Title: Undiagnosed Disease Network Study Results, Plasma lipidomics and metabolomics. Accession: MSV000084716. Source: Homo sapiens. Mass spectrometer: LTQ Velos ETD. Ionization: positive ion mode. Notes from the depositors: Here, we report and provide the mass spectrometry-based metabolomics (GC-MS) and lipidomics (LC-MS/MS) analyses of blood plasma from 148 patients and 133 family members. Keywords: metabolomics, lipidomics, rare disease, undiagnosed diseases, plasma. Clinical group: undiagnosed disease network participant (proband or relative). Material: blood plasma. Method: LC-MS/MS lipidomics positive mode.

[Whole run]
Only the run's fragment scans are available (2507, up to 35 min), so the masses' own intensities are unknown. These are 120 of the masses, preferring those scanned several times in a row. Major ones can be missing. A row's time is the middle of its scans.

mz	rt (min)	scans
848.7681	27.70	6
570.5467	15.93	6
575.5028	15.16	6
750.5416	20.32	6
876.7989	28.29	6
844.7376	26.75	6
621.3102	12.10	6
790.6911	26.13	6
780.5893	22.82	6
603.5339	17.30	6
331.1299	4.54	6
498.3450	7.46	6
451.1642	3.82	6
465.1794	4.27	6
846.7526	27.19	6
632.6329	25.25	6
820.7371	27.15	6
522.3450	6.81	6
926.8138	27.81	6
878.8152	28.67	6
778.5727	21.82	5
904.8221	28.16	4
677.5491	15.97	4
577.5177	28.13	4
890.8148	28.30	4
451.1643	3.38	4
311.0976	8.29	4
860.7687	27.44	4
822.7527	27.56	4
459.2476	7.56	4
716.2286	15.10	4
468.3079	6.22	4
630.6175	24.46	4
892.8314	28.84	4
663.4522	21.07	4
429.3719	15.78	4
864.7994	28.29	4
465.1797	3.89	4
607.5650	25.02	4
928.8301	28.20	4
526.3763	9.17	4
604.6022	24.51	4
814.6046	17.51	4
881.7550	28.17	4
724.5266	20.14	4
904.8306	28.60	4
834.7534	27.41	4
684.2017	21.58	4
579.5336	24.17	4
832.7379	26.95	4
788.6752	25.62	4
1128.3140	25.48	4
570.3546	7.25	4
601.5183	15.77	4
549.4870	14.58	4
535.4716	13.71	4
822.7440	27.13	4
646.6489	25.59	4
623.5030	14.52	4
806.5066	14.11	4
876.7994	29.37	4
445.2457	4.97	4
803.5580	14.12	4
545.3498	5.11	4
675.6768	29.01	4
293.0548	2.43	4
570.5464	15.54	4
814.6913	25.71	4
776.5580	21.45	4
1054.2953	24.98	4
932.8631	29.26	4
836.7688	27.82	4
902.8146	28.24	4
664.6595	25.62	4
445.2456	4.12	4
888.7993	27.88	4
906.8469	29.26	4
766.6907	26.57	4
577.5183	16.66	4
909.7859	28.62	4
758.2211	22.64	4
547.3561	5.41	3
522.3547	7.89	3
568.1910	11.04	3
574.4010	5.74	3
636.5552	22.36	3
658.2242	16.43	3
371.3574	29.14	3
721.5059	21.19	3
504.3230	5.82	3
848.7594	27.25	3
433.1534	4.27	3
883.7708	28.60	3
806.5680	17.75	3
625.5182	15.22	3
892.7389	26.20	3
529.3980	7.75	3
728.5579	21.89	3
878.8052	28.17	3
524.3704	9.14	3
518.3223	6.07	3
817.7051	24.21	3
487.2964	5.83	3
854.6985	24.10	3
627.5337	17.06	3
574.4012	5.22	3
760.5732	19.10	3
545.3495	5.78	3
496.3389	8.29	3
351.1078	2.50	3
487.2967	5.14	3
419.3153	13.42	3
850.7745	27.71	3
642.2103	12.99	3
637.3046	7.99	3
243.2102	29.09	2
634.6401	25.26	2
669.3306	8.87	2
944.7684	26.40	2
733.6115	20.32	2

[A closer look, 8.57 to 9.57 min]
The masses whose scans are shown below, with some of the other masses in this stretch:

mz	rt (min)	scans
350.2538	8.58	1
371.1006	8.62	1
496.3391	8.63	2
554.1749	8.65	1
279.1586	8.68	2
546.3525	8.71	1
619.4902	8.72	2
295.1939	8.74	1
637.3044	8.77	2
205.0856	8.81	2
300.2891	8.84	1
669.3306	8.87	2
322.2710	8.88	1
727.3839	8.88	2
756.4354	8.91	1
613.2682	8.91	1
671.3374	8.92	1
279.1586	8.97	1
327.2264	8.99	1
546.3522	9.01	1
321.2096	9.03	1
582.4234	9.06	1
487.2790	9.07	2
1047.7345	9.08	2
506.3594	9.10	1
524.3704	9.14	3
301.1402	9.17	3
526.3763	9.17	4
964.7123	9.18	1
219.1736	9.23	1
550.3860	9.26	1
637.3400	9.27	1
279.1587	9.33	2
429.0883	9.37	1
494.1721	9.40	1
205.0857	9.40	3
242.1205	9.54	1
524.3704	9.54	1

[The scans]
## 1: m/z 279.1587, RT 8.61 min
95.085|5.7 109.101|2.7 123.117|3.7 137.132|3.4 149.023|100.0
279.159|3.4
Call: [M+H]+ of C16H22O4; a weak lead is Dibutyl phthalate, CCCCOC(=O)c1ccccc1C(=O)OCCCC or something close to it. Class: Benzene and substituted derivatives.
Peak formulas, by exact mass:
95.085 C7H11+
149.023 C8H5O3+
279.159 precursor

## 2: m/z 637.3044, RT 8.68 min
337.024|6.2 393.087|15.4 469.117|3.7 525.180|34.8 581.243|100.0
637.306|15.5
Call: Neutral losses: C4H8 to 581.243. Ranked ion formulas (unconfirmed): C29H49O15+, score 0.51. The first would be C29H48O15 as [M+H]+. Assuming C29H49O15+: fragments: 581.243 C25H41O15+, 525.180 C21H33O15+, 393.087 C11H21O15+.

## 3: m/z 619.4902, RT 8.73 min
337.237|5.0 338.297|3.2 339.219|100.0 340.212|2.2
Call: Best ion formula, uncertain: C36H68NaO6+. This scan alone may not settle the call.

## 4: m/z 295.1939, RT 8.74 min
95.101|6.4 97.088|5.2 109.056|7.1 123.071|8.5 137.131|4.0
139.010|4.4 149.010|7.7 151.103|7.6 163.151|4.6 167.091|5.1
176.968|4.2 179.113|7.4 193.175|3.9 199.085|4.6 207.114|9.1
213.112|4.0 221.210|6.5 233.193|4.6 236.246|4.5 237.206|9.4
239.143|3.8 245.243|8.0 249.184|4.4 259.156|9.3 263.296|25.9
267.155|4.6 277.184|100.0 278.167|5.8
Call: Neutral losses: H2O to 277.184.

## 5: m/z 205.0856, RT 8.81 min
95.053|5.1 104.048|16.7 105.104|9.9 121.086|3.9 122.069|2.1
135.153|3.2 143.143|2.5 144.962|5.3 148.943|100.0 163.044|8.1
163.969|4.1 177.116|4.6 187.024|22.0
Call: Best ion formula, uncertain: C12H13O3+. This scan alone may not settle the call. Some main peaks are unassigned, so the spectrum may be mixed.

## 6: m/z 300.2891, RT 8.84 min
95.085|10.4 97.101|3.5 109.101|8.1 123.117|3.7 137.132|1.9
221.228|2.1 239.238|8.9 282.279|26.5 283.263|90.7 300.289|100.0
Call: Likely Palmitoylethanolamide, CCCCCCCCCCCCCCCC(=O)NCCO or a close isomer (C18H37NO2, [M+H]+).
Peak formulas, by exact mass:
95.085 C7H11+
109.101 C8H13+
123.117 C9H15+
239.238 C16H31O+
282.279 C18H36NO+
283.263 C18H35O2+
300.289 precursor

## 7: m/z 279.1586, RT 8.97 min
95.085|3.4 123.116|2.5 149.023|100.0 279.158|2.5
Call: [M+H]+ of C16H22O4; a weak lead is Dibutyl phthalate, CCCCOC(=O)c1ccccc1C(=O)OCCCC or something close to it. Class: Benzene and substituted derivatives.
Peak formulas, by exact mass:
149.023 C8H5O3+
279.158 precursor

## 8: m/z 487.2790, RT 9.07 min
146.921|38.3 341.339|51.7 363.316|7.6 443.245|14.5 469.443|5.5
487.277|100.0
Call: Best ion formula, uncertain: C23H45NaO7P+. This scan alone may not settle the call.

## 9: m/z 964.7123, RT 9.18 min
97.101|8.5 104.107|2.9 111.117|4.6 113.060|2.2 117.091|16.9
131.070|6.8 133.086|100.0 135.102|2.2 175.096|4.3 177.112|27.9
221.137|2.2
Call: Ion C48H102NO17+, likely [M+NH4]+ of C48H98O17; structure open. Class: Organooxygen compounds.
Peak formulas, by exact mass:
97.101 C7H13+
111.117 C8H15+
117.091 C6H13O2+
131.070 C6H11O3+
133.086 C6H13O3+
175.096 C8H15O4+
177.112 C8H17O4+
Possible structures for C48H98O17 [M+NH4]+ (probability):
CCCCCCCCCCCCCCCCOCCOCCOCCOCCOCCOCCOCCOCCOCCOCCOCCOCCOCCOCCOCCOCCO, p=0.47
none of these, p=0.53

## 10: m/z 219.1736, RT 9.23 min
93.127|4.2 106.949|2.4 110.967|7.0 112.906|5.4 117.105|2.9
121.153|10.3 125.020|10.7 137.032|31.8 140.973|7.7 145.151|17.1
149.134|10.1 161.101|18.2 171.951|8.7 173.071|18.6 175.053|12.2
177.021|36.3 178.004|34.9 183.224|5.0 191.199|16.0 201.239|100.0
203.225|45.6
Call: Ion formula C15H23O+; adduct and structure open. This scan alone may not settle the call. Some main peaks are unassigned, so the spectrum may be mixed.

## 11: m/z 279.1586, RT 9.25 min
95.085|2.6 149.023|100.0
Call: [M+H]+ of C16H22O4; a weak lead is Dibutyl phthalate, CCCCOC(=O)c1ccccc1C(=O)OCCCC or something close to it.
Peak formulas, by exact mass:
149.023 C8H5O3+

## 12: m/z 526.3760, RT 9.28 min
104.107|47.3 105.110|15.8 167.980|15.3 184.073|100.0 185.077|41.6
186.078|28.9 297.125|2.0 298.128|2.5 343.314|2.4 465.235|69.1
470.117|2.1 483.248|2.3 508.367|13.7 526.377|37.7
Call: Best ion formula, uncertain: C26H55NO7P+. What was isolated is the M+2 isotope of that ion.

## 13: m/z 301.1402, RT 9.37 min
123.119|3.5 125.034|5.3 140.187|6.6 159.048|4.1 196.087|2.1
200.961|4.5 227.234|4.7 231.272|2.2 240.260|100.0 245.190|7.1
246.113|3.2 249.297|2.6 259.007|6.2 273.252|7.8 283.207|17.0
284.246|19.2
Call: Ion formula C16H22NaO4+; adduct and structure open. Another ion of the same compound would help confirm this.

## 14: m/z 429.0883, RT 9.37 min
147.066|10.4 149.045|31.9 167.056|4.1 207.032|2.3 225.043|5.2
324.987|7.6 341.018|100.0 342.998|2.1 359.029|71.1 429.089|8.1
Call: Likely siloxane background ion.

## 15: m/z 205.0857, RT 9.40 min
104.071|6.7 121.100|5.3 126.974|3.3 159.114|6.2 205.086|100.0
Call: Best ion formula, uncertain: C12H13O3+. This scan alone may not settle the call.

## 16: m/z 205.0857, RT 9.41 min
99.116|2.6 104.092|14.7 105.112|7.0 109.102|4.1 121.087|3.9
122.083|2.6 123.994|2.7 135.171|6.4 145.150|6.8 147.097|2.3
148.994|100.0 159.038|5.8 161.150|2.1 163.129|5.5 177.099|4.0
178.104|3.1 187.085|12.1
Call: Ion formula C12H13O3+; adduct and structure open. This scan alone may not settle the call. Some main peaks are unassigned, so the spectrum may be mixed.

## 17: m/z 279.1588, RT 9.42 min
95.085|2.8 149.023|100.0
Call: [M+H]+ of C16H22O4; a weak lead is Dibutyl phthalate, CCCCOC(=O)c1ccccc1C(=O)OCCCC or something close to it.
Peak formulas, by exact mass:
149.023 C8H5O3+

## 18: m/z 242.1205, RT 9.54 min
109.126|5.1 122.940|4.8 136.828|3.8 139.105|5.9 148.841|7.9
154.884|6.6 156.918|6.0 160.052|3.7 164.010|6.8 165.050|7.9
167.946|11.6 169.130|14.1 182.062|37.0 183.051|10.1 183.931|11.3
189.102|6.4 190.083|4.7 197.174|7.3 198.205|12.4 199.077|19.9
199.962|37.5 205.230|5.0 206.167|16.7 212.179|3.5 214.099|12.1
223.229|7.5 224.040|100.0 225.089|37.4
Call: Best ion formula, uncertain: C12H20NO2S+. This scan alone may not settle the call. Some main peaks are unassigned, so the spectrum may be mixed.

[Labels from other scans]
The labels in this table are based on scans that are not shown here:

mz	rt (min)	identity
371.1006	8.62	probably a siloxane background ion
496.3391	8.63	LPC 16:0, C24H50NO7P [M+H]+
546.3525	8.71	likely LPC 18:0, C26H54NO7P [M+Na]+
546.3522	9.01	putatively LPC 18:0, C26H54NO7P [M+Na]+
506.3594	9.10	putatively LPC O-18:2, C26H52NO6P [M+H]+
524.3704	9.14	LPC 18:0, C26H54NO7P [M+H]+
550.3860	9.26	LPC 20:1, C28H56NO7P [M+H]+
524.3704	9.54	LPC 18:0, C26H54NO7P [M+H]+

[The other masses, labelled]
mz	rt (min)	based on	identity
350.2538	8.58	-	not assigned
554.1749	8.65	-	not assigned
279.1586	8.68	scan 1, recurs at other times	tentatively Dibutyl phthalate or an isomer, C16H22O4 [M+H]+, usually a lab contaminant (perhaps background, or a peak's tail)
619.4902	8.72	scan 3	tentatively C36H68NaO6+
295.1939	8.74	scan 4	not assigned
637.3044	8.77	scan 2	not assigned
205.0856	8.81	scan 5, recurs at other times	tentatively C12H13O3+ (the spectrum may be mixed) (perhaps background, or a peak's tail)
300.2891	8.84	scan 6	likely Palmitoylethanolamide or an isomer, C18H37NO2 [M+H]+
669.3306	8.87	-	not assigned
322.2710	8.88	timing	probably [M+Na]+ of the molecule that gives 300.2891 (likely Palmitoylethanolamide or an isomer)
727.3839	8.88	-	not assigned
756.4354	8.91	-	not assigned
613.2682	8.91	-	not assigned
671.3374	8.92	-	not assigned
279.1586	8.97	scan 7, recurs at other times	tentatively Dibutyl phthalate or an isomer, C16H22O4 [M+H]+, usually a lab contaminant (perhaps background, or a peak's tail)
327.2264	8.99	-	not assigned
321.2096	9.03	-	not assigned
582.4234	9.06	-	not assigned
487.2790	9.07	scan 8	tentatively C23H45NaO7P+
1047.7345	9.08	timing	probably [2M+H]+ of the molecule that gives 524.3704 (LPC 18:0)
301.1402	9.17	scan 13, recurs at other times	probably C16H22NaO4+ (perhaps background, or a peak's tail)
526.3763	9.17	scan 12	perhaps an isotope peak of C26H55NO7P+
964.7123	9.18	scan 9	probably C48H98O17 [M+NH4]+
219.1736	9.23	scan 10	probably C15H23O+ (the spectrum may be mixed)
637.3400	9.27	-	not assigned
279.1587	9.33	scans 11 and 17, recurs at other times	tentatively Dibutyl phthalate or an isomer, C16H22O4 [M+H]+, usually a lab contaminant (perhaps background, or a peak's tail)
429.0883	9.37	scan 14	probably a siloxane background ion
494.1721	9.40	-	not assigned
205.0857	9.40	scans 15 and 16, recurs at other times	tentatively C12H13O3+ (perhaps background, or a peak's tail)
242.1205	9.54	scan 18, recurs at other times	tentatively C12H20NO2S+ (the spectrum may be mixed) (perhaps background, or a peak's tail)

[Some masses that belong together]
- At 8.84 min, 2 masses probably come from one molecule, likely Palmitoylethanolamide or an isomer (C18H37NO2): 300.2891 [M+H]+ and 322.2710 [M+Na]+.
- At 9.14 min, 2 masses probably come from one molecule, LPC 18:0 (C26H54NO7P): 524.3704 [M+H]+ and 1047.7345 [2M+H]+.